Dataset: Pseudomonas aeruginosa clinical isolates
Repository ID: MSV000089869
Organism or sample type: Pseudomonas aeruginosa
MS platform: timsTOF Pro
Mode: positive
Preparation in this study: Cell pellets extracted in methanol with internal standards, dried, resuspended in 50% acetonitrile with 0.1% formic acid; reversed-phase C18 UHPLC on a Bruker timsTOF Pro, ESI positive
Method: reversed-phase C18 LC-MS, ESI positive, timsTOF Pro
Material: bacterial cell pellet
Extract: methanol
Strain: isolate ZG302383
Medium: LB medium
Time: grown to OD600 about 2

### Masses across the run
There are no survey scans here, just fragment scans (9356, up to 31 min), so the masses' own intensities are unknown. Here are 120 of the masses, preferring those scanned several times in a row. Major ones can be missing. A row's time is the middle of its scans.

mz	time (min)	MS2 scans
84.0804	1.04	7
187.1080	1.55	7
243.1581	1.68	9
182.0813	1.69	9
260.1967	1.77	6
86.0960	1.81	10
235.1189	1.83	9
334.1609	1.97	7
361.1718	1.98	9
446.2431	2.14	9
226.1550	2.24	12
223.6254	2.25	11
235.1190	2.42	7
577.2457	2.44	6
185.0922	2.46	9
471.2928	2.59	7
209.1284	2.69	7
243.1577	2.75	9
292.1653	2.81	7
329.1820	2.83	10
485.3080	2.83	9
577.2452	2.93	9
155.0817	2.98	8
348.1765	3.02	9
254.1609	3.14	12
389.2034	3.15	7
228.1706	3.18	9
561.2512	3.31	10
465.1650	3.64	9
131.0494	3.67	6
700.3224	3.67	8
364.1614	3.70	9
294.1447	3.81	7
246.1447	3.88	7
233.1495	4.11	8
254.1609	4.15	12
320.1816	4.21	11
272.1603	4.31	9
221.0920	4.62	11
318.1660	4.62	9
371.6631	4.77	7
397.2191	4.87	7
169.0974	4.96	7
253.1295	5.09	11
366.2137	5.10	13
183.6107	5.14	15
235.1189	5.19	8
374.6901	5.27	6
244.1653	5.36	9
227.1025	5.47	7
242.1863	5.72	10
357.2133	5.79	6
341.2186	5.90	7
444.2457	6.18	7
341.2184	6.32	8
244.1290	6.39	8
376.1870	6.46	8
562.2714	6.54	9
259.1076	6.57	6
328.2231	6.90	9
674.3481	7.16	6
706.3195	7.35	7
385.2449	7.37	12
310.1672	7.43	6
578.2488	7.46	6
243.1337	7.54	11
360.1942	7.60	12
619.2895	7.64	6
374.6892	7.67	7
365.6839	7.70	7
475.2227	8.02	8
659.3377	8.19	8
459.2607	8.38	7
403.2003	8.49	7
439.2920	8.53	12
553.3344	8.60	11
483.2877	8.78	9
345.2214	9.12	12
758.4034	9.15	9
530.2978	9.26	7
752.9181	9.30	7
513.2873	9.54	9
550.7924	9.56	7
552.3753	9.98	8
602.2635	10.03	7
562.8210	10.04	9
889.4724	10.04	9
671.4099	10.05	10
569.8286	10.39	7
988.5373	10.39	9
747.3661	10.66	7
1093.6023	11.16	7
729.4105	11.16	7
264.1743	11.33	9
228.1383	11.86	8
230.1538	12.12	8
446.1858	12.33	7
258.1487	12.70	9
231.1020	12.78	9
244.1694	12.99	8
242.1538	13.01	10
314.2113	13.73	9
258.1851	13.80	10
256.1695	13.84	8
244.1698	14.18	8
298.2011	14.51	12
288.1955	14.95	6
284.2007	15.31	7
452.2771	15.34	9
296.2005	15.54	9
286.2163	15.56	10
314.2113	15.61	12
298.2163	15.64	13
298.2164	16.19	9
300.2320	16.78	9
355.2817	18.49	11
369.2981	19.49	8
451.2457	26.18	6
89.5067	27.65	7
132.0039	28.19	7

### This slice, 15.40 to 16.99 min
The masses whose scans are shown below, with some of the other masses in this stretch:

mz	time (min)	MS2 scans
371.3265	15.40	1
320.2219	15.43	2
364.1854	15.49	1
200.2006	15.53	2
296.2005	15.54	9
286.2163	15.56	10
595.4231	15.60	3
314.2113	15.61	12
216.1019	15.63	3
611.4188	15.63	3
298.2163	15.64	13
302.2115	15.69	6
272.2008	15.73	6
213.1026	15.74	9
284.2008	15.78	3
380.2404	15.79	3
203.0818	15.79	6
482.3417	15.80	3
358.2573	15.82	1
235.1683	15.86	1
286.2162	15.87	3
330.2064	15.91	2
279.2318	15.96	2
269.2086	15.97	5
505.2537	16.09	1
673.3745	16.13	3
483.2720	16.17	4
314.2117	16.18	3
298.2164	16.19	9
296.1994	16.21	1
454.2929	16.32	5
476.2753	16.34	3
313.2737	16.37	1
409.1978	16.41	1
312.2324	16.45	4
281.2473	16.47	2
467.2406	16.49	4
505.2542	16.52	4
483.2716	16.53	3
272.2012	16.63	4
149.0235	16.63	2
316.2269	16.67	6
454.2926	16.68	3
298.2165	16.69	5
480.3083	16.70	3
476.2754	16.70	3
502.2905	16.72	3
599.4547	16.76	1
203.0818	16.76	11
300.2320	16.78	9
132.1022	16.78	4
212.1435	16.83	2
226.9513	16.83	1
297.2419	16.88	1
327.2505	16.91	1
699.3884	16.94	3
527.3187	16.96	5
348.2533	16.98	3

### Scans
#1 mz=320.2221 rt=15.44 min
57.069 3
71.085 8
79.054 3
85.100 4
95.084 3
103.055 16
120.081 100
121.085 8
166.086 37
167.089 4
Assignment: [M+H]+ of Phe-C10:0 (C19H29NO3); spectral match. CCCCCCCCCC(=O)NC(Cc1ccccc1)C(=O)O.
Peak formulas, by exact mass: m/z 166.086 C9H12NO2+; m/z 120.081 C8H10N+ phenylalanine immonium; m/z 103.055 C8H7+; m/z 71.085 C5H11+; m/z 57.069 C4H9+

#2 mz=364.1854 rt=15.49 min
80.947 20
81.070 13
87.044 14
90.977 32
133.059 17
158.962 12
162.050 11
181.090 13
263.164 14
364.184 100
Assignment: Elutes with scan 1, and the two masses fit one molecule, C19H29NO3, as [M+H]+ there and [M+2Na-H]+ here. From this scan alone: Low-mass fragments fit 87.044 C4H7O2+, 81.070 C6H9+.

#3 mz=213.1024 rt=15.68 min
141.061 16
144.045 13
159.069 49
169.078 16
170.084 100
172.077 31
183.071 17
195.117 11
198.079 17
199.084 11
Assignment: Composition C13H13N2O+; not identified further.
Peak formulas, by exact mass: m/z 198.079 C12H10N2O+•; m/z 172.077 C11H10NO+; m/z 170.084 C11H10N2+•; m/z 144.045 C9H6NO+

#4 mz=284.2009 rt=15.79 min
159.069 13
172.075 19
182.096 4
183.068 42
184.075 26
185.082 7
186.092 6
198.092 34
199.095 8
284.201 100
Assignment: No annotation.

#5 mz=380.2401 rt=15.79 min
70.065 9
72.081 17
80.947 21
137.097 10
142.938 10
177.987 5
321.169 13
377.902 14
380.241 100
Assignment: Tentative composition C19H35NNaO5+. Another ion of the same compound would help confirm this.

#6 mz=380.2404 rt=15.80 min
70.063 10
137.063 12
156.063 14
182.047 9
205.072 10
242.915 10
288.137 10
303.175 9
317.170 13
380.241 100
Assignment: Composition C19H35NNaO5+; not identified further. Another ion of the same compound would help confirm this.

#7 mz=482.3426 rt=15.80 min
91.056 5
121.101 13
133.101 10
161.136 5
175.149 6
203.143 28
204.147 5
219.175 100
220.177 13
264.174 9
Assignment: Low-mass fragments fit 133.101 C10H13+, 121.101 C9H13+.

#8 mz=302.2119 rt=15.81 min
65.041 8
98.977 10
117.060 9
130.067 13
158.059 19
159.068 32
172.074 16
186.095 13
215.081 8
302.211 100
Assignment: Composition C19H28NO2+; not identified further.

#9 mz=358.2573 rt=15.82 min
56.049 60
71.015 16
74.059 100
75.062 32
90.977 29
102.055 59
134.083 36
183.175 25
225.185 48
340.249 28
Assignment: Tentative composition C19H36NO5+.

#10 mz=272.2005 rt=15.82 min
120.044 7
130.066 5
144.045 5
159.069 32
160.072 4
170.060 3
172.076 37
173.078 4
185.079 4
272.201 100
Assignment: Likely 2-Nonylquinolin-4(1h)-One, CCCCCCCCCc1cc(=O)c2ccccc2[nH]1 (C18H25NO, [M+H]+).
Possible structures for C18H25NO [M+H]+ (probability): 0.72 2-Nonylquinolin-4(1h)-One, CCCCCCCCCc1cc(=O)c2ccccc2[nH]1; 0.28 something else
Peak formulas, by exact mass: m/z 272.201 C18H26NO+ precursor; m/z 172.076 C11H10NO+; m/z 159.069 C10H9NO+•; m/z 144.045 C9H6NO+; m/z 120.044 C7H6NO+

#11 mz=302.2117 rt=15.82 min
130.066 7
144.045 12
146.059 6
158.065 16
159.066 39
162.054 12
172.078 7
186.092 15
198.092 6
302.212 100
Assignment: Composition C19H28NO2+; not identified further. This scan alone may not settle the call.

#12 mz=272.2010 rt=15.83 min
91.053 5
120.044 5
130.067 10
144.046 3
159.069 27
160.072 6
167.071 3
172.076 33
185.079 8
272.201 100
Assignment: [M+H]+ of C18H25NO; a weak lead is 2-Nonylquinolin-4(1h)-One, CCCCCCCCCc1cc(=O)c2ccccc2[nH]1 or something close to it. This scan alone may not settle the call.
Possible structures for C18H25NO [M+H]+ (probability): 0.28 2-Nonylquinolin-4(1h)-One, CCCCCCCCCc1cc(=O)c2ccccc2[nH]1; 0.72 something else
Peak formulas, by exact mass: m/z 272.201 C18H26NO+ precursor; m/z 172.076 C11H10NO+; m/z 159.069 C10H9NO+•; m/z 120.044 C7H6NO+

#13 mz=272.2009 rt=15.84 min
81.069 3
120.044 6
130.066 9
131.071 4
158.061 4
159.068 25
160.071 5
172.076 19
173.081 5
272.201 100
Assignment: Likely 2-Nonylquinolin-4(1h)-One, CCCCCCCCCc1cc(=O)c2ccccc2[nH]1 (C18H25NO, [M+H]+).
Possible structures for C18H25NO [M+H]+ (probability): 0.71 2-Nonylquinolin-4(1h)-One, CCCCCCCCCc1cc(=O)c2ccccc2[nH]1; 0.29 something else
Peak formulas, by exact mass: m/z 272.201 C18H26NO+ precursor; m/z 172.076 C11H10NO+; m/z 159.068 C10H9NO+•; m/z 158.061 C10H8NO+; m/z 130.066 C9H8N+; m/z 120.044 C7H6NO+

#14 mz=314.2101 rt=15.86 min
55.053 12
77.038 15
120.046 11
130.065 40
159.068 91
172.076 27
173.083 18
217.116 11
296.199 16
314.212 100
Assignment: Tentative composition C20H28NO2+. Likely class: Quinolines and derivatives.
Peak formulas, by exact mass: m/z 314.212 C20H28NO2+ precursor; m/z 173.083 C11H11NO+•; m/z 172.076 C11H10NO+; m/z 159.068 C10H9NO+•; m/z 130.065 C9H8N+

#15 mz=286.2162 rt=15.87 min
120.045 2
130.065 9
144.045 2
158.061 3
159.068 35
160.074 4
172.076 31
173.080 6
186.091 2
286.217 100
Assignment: [M+H]+ of C19H27NO; a weak lead is 2-Decyl-1H-quinolin-4-one, CCCCCCCCCCc1cc(=O)c2ccccc2[nH]1 or something close to it.
Peak formulas, by exact mass: m/z 286.217 C19H28NO+ precursor; m/z 186.091 C12H12NO+; m/z 172.076 C11H10NO+; m/z 159.068 C10H9NO+•; m/z 158.061 C10H8NO+; m/z 144.045 C9H6NO+; m/z 130.065 C9H8N+; m/z 120.045 C7H6NO+

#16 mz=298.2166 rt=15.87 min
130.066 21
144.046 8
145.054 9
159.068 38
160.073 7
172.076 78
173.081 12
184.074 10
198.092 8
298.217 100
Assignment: Ion C20H28NO+, likely [M+H]+ of C20H27NO; structure open. This scan alone may not settle the call.
Possible structures for C20H27NO [M+H]+ (probability): 0.12 2-undec-3-enyl-1H-quinolin-4-one, CCCCCCCC=CCCc1cc(=O)c2ccccc2[nH]1; 0.07 2-[(Z)-undec-4-enyl]-1H-quinolin-4-one, CCCCCCC=CCCCc1cc(=O)c2ccccc2[nH]1; 0.81 something else
Peak formulas, by exact mass: m/z 298.217 C20H28NO+ precursor; m/z 198.092 C13H12NO+; m/z 172.076 C11H10NO+; m/z 159.068 C10H9NO+•; m/z 144.046 C9H6NO+; m/z 130.066 C9H8N+

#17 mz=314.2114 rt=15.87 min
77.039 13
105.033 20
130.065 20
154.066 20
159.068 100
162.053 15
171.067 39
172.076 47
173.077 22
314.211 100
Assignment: Ion C20H28NO2+, likely [M+H]+ of C20H27NO2; structure open. Likely class: Quinolines and derivatives.
Possible structures for C20H27NO2 [M+H]+ (probability): 0.06 1-hydroxy-2-[(Z)-undec-4-enyl]quinolin-4-one, CCCCCCC=CCCCc1cc(=O)c2ccccc2n1O; 0.05 2-(10-oxoundecyl)-1H-quinolin-4-one, CC(=O)CCCCCCCCCc1cc(=O)c2ccccc2[nH]1; 0.04 CCCCCCCC1OC1CCc1cc(=O)c2ccccc2[nH]1 (in silico); 0.85 something else
Peak formulas, by exact mass: m/z 314.211 C20H28NO2+ precursor; m/z 172.076 C11H10NO+; m/z 159.068 C10H9NO+•; m/z 130.065 C9H8N+; m/z 105.033 C7H5O+; m/z 77.039 C6H5+

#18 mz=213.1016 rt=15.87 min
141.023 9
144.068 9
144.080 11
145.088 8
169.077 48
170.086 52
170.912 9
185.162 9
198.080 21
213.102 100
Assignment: Composition C13H13N2O+; not identified further. This scan alone may not settle the call.

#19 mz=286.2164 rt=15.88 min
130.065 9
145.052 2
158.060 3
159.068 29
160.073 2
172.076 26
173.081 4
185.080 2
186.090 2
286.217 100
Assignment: [M+H]+ of C19H27NO; a weak lead is 2-Decyl-1H-quinolin-4-one, CCCCCCCCCCc1cc(=O)c2ccccc2[nH]1 or something close to it.
Peak formulas, by exact mass: m/z 286.217 C19H28NO+ precursor; m/z 172.076 C11H10NO+; m/z 159.068 C10H9NO+•; m/z 158.060 C10H8NO+; m/z 130.065 C9H8N+

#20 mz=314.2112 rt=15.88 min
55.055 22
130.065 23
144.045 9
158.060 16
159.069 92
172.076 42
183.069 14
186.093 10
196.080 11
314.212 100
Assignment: Ion C20H28NO2+, likely [M+H]+ of C20H27NO2; structure open.
Possible structures for C20H27NO2 [M+H]+ (probability): 0.13 CCCCCCCCCC=Cc1cc(=O)c2ccccc2n1O (in silico); 0.87 something else
Peak formulas, by exact mass: m/z 314.212 C20H28NO2+ precursor; m/z 183.069 C12H9NO+•; m/z 172.076 C11H10NO+; m/z 159.069 C10H9NO+•; m/z 158.060 C10H8NO+; m/z 144.045 C9H6NO+; m/z 130.065 C9H8N+; m/z 55.055 C4H7+

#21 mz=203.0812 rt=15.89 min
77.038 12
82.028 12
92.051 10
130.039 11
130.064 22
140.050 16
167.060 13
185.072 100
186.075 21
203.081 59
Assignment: Likely Vasicinone, O=c1c2ccccc2nc2n1CCC2O (C11H10N2O2, [M+H]+). This scan alone may not settle the call.
Possible structures for C11H10N2O2 [M+H]+ (probability): 0.83 Vasicinone, O=c1c2ccccc2nc2n1CCC2O; 0.17 something else
Peak formulas, by exact mass: m/z 203.081 C11H11N2O2+ precursor; m/z 185.072 C11H9N2O+; m/z 167.060 C11H7N2+; m/z 140.050 C10H6N+; m/z 77.038 C6H5+ phenyl

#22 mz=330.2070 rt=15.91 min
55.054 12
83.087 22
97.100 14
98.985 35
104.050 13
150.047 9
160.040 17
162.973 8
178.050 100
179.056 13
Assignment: Tentative composition C20H28NO3+. This scan alone may not settle the call.
Peak formulas, by exact mass: m/z 178.050 C9H8NO3+; m/z 160.040 C9H6NO2+; m/z 104.050 C7H6N+; m/z 55.054 C4H7+

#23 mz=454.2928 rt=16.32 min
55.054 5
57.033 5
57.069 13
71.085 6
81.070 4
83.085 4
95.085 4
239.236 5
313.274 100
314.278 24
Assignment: LPE 16:0, C21H44NO7P, [M+H]+; lysophosphatidylethanolamine by its class-specific fragments. Branching and the place of the chain on the backbone are not determined.
Peak formulas, by exact mass: m/z 313.274 C19H37O3+; m/z 95.085 C7H11+; m/z 83.085 C6H11+; m/z 81.070 C6H9+; m/z 71.085 C5H11+; m/z 57.069 C4H9+; m/z 57.033 C3H5O+; m/z 55.054 C4H7+

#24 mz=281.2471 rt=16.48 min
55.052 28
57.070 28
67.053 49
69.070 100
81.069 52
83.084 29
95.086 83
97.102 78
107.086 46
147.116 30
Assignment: Composition C18H33O2+; not identified further.

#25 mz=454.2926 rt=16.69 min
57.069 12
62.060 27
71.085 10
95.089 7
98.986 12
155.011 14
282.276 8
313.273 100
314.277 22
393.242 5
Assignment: LPE 16:0, C21H44NO7P, [M+H]+; lysophosphatidylethanolamine by its class-specific fragments. Branching and the place of the chain on the backbone are not determined.
Peak formulas, by exact mass: m/z 393.242 C19H38O6P+; m/z 313.273 C19H37O3+; m/z 155.011 C3H8O5P+; m/z 71.085 C5H11+; m/z 62.060 C2H8NO+; m/z 57.069 C4H9+

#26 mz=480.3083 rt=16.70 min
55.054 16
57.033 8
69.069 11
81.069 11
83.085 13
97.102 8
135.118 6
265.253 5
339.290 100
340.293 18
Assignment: Fragments are those of a lysophosphatidylethanolamine. Mass fits LPE 18:1, C23H46NO7P, as [M+H]+.
Peak formulas, by exact mass: m/z 339.290 C21H39O3+; m/z 265.253 C18H33O+; m/z 83.085 C6H11+; m/z 69.069 C5H9+; m/z 57.033 C3H5O+; m/z 55.054 C4H7+

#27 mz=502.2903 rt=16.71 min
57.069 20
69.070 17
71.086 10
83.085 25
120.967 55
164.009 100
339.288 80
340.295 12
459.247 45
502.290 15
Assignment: Appears at about the same time as scan 26, and together they fit one molecule, C23H46NO7P, as [M+H]+ there and [M+Na]+ here. The ion is then C23H46NNaO7P+.
Peak formulas, by exact mass: m/z 502.290 C23H46NNaO7P+ precursor; m/z 459.247 C21H41NaO7P+; m/z 164.009 C2H8NNaO4P+; m/z 71.086 C5H11+; m/z 69.070 C5H9+

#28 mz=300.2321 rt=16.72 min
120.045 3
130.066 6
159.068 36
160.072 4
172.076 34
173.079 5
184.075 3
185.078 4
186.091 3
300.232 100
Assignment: [M+H]+ of C20H29NO; a weak lead is 2-Undecyl-4(1H)-quinolinone, CCCCCCCCCCCc1cc(=O)c2ccccc2[nH]1 or something close to it. Likely class: Quinolines and derivatives.
Peak formulas, by exact mass: m/z 300.232 C20H30NO+ precursor; m/z 186.091 C12H12NO+; m/z 172.076 C11H10NO+; m/z 159.068 C10H9NO+•; m/z 130.066 C9H8N+; m/z 120.045 C7H6NO+

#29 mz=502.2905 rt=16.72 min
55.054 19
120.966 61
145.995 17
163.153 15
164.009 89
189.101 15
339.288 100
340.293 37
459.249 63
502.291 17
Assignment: Elutes with scan 26, and the two masses fit one molecule, C23H46NO7P, as [M+H]+ there and [M+Na]+ here. The ion is then C23H46NNaO7P+.
Peak formulas, by exact mass: m/z 502.291 C23H46NNaO7P+ precursor; m/z 459.249 C21H41NaO7P+; m/z 339.288 C19H40NaO3+; m/z 164.009 C2H8NNaO4P+; m/z 55.054 C4H7+

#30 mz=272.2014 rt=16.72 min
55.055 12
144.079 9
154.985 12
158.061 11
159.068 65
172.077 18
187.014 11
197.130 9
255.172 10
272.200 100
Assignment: Tentative composition C18H26NO+.

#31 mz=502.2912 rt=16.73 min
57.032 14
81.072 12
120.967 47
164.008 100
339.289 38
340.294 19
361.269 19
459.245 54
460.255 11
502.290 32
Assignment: Appears at about the same time as scan 26, and together they fit one molecule, C23H46NO7P, as [M+H]+ there and [M+Na]+ here. Tentatively the lipid LPE 18:1 (C23H46NO7P, [M+Na]+).

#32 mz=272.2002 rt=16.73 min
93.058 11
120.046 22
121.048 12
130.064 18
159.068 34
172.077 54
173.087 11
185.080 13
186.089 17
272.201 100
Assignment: Ion C18H26NO+, likely [M+H]+ of C18H25NO; structure open. This scan alone may not settle the call.
Possible structures for C18H25NO [M+H]+ (probability): 0.16 2-Nonylquinolin-4(1h)-One, CCCCCCCCCc1cc(=O)c2ccccc2[nH]1; 0.84 something else
Peak formulas, by exact mass: m/z 272.201 C18H26NO+ precursor; m/z 172.077 C11H10NO+; m/z 159.068 C10H9NO+•; m/z 130.064 C9H8N+; m/z 93.058 C6H7N+•

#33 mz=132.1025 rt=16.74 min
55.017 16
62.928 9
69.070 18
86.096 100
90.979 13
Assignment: Tentative composition C6H14NO2+. This scan alone may not settle the call.
Possible structures for C6H13NO2 [M+H]+ (probability): 0.33 Leucine, CC(C)CC(N)C(=O)O; 0.05 Isoleucine, CCC(C)C(N)C(=O)O; 0.62 something else
Peak formulas, by exact mass: m/z 86.096 C5H12N+; m/z 69.070 C5H9+; m/z 55.017 C3H3O+

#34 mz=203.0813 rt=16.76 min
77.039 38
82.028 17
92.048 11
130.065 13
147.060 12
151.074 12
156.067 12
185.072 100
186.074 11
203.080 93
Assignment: Neutral losses: H2O to 185.072. Ranked ion formulas (unconfirmed): C11H11N2O2+, score 0.92. Under C11H11N2O2+: assigned product ions: 185.072 C11H9N2O+, 130.065 C9H8N+, 77.039 C6H5+.

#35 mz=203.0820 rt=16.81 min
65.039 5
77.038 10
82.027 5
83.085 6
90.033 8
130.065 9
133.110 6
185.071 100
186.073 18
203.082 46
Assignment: Likely Vasicinone, O=c1c2ccccc2nc2n1CCC2O (C11H10N2O2, [M+H]+). This scan alone may not settle the call.
Possible structures for C11H10N2O2 [M+H]+ (probability): 0.81 Vasicinone, O=c1c2ccccc2nc2n1CCC2O; 0.19 something else
Peak formulas, by exact mass: m/z 203.082 C11H11N2O2+ precursor; m/z 185.071 C11H9N2O+; m/z 130.065 C9H8N+; m/z 90.033 C6H4N+; m/z 77.038 C6H5+ phenyl; m/z 65.039 C5H5+

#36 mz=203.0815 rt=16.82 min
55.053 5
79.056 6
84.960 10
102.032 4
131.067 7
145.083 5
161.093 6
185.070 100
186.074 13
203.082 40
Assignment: Likely Vasicinone, O=c1c2ccccc2nc2n1CCC2O (C11H10N2O2, [M+H]+). This scan alone may not settle the call.
Possible structures for C11H10N2O2 [M+H]+ (probability): 0.81 Vasicinone, O=c1c2ccccc2nc2n1CCC2O; 0.19 something else
Peak formulas, by exact mass: m/z 203.082 C11H11N2O2+ precursor; m/z 185.070 C11H9N2O+

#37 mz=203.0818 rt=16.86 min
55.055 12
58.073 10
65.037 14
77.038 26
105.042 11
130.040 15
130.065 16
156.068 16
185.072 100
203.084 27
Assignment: Likely Vasicinone, O=c1c2ccccc2nc2n1CCC2O (C11H10N2O2, [M+H]+). Likely class: Diazanaphthalenes.
Possible structures for C11H10N2O2 [M+H]+ (probability): 0.84 Vasicinone, O=c1c2ccccc2nc2n1CCC2O; 0.16 something else
Peak formulas, by exact mass: m/z 203.084 C11H11N2O2+ precursor; m/z 185.072 C11H9N2O+; m/z 156.068 C10H8N2+•; m/z 130.065 C9H8N+; m/z 77.038 C6H5+ phenyl

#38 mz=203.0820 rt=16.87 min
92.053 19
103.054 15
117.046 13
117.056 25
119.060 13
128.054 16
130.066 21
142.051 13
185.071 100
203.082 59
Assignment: [M+H]+ of C11H10N2O2; a weak lead is Vasicinone, O=c1c2ccccc2nc2n1CCC2O or something close to it.
Possible structures for C11H10N2O2 [M+H]+ (probability): 0.39 Vasicinone, O=c1c2ccccc2nc2n1CCC2O; 0.61 something else
Peak formulas, by exact mass: m/z 203.082 C11H11N2O2+ precursor; m/z 185.071 C11H9N2O+; m/z 130.066 C9H8N+; m/z 119.060 C7H7N2+; m/z 103.054 C8H7+

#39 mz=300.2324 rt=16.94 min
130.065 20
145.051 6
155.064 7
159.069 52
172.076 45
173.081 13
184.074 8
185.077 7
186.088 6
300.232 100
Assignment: Ion C20H30NO+, likely [M+H]+ of C20H29NO; structure open. This scan alone may not settle the call.
Possible structures for C20H29NO [M+H]+ (probability): 0.28 2-Undecyl-4(1H)-quinolinone, CCCCCCCCCCCc1cc(=O)c2ccccc2[nH]1; 0.03 1-methyl-2-n-decylquinolin-4(1h)-one, CCCCCCCCCCc1cc(=O)c2ccccc2n1C; 0.69 something else
Peak formulas, by exact mass: m/z 300.232 C20H30NO+ precursor; m/z 172.076 C11H10NO+; m/z 159.069 C10H9NO+•; m/z 145.051 C9H7NO+•; m/z 130.065 C9H8N+

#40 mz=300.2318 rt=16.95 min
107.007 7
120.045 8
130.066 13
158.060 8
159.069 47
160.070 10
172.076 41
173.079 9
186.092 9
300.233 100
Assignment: Ion C20H30NO+, likely [M+H]+ of C20H29NO; structure open. This scan alone may not settle the call.
Possible structures for C20H29NO [M+H]+ (probability): 0.28 2-Undecyl-4(1H)-quinolinone, CCCCCCCCCCCc1cc(=O)c2ccccc2[nH]1; 0.03 1-methyl-2-n-decylquinolin-4(1h)-one, CCCCCCCCCCc1cc(=O)c2ccccc2n1C; 0.69 something else
Peak formulas, by exact mass: m/z 300.233 C20H30NO+ precursor; m/z 186.092 C12H12NO+; m/z 172.076 C11H10NO+; m/z 159.069 C10H9NO+•; m/z 158.060 C10H8NO+; m/z 130.066 C9H8N+; m/z 120.045 C7H6NO+

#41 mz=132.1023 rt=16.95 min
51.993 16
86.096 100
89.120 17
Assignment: Tentative composition C6H14NO2+.
Peak formulas, by exact mass: m/z 86.096 C5H12N+

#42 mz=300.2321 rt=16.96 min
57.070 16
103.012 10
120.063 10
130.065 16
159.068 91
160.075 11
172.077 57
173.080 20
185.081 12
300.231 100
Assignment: Ion C20H30NO+, likely [M+H]+ of C20H29NO; structure open. Likely class: Quinolines and derivatives. This scan alone may not settle the call.
Possible structures for C20H29NO [M+H]+ (probability): 0.28 2-Undecyl-4(1H)-quinolinone, CCCCCCCCCCCc1cc(=O)c2ccccc2[nH]1; 0.03 1-methyl-2-n-decylquinolin-4(1h)-one, CCCCCCCCCCc1cc(=O)c2ccccc2n1C; 0.69 something else
Peak formulas, by exact mass: m/z 300.231 C20H30NO+ precursor; m/z 160.075 C10H10NO+; m/z 159.068 C10H9NO+•; m/z 130.065 C9H8N+; m/z 57.070 C4H9+

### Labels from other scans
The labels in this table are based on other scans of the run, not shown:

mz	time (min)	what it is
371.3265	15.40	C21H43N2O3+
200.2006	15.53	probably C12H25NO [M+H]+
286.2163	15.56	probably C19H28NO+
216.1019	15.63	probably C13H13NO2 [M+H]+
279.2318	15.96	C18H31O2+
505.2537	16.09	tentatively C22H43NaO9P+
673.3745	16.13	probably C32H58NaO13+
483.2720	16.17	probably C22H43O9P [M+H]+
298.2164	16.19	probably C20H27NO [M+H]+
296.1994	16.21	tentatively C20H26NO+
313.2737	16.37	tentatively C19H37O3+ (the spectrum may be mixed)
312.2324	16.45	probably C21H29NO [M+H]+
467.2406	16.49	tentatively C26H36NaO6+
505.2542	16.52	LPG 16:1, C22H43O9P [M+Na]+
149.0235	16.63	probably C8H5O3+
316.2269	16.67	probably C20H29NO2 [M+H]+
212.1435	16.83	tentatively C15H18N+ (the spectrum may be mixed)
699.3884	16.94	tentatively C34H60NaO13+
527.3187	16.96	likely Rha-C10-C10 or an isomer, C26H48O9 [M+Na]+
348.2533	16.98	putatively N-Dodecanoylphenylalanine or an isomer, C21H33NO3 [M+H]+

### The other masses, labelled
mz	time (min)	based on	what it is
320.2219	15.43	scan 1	putatively Phe-C10:0, C19H29NO3 [M+H]+
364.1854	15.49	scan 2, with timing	probably [M+2Na-H]+ of the molecule that gives 320.2219 (putatively Phe-C10:0)
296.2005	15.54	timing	probably [M+H-H2O]+ of the molecule that gives 314.2113 (C20H27NO2)
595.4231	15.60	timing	probably [2M+H]+ of the molecule that gives 298.2163 (C20H27NO)
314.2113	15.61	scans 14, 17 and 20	probably C20H27NO2 [M+H]+
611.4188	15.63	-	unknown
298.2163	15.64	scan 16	probably C20H27NO [M+H]+
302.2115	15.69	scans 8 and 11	probably C19H28NO2+
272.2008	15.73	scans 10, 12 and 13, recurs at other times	likely 2-Nonylquinolin-4(1h)-One, C18H25NO [M+H]+ (perhaps background, or a peak's tail)
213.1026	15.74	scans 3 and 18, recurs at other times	C13H13N2O+ (perhaps background, or a peak's tail)
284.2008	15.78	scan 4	unknown
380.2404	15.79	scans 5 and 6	tentatively C19H35NNaO5+
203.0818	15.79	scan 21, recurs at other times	likely Vasicinone, C11H10N2O2 [M+H]+ (perhaps background, or a peak's tail)
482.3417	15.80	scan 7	unknown
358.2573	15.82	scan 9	tentatively C19H36NO5+
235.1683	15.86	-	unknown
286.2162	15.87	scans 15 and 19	tentatively 2-Decyl-1H-quinolin-4-one or an isomer, C19H27NO [M+H]+
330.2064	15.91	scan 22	tentatively C20H28NO3+
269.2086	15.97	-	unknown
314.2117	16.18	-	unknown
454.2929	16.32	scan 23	LPE 16:0, C21H44NO7P [M+H]+
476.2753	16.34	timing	probably [M+Na]+ of the molecule that gives 454.2929 (LPE 16:0)
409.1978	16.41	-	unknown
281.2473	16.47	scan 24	probably C18H33O2+
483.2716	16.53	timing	probably [M+H]+ of the molecule that gives 505.2542 (LPG 16:1)
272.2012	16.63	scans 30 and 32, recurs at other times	probably C18H25NO [M+H]+ (perhaps background, or a peak's tail)
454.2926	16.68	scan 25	LPE 16:0, C21H44NO7P [M+H]+
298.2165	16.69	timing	probably [M+H-H2O]+ of the molecule that gives 316.2269 (C20H29NO2)
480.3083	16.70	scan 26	LPE 18:1, C23H46NO7P [M+H]+
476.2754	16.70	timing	probably [M+Na]+ of the molecule that gives 454.2926 (LPE 16:0)
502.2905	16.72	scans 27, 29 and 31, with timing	probably [M+Na]+ of the molecule that gives 480.3083 (LPE 18:1)
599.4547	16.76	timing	probably [2M+H]+ of the molecule that gives 300.2320 (tentatively 2-Undecyl-4(1H)-quinolinone or an isomer)
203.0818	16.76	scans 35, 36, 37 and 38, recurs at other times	likely Vasicinone, C11H10N2O2 [M+H]+ (perhaps background, or a peak's tail)
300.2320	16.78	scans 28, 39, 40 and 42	tentatively 2-Undecyl-4(1H)-quinolinone or an isomer, C20H29NO [M+H]+
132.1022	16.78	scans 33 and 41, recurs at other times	tentatively C6H14NO2+ (perhaps background, or a peak's tail)
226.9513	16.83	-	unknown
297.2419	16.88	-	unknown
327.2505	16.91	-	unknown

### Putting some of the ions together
- At 15.43 min, 2 masses probably come from one molecule, putatively Phe-C10:0 (C19H29NO3): 320.2219 [M+H]+ and 364.1854 [M+2Na-H]+.
- At 15.61 min, 2 masses probably come from one molecule, C20H27NO2: 314.2113 [M+H]+ and 296.2005 [M+H-H2O]+.
- At 15.64 min, 2 masses probably come from one molecule, C20H27NO: 298.2163 [M+H]+ and 595.4231 [2M+H]+.
- At 16.32 min, 2 masses probably come from one molecule, LPE 16:0 (C21H44NO7P): 454.2929 [M+H]+ and 476.2753 [M+Na]+.
- At 16.52 min, 2 masses probably come from one molecule, LPG 16:1 (C22H43O9P): 505.2542 [M+Na]+ and 483.2716 [M+H]+.
- At 16.67 min, 2 masses probably come from one molecule, C20H29NO2: 316.2269 [M+H]+ and 298.2165 [M+H-H2O]+.
- At 16.68 min, 2 masses probably come from one molecule, LPE 16:0 (C21H44NO7P): 454.2926 [M+H]+ and 476.2754 [M+Na]+.
- At 16.70 min, 2 masses probably come from one molecule, LPE 18:1 (C23H46NO7P): 480.3083 [M+H]+ and 502.2905 [M+Na]+.
- At 16.78 min, 2 masses probably come from one molecule, tentatively 2-Undecyl-4(1H)-quinolinone or an isomer (C20H29NO): 300.2320 [M+H]+ and 599.4547 [2M+H]+.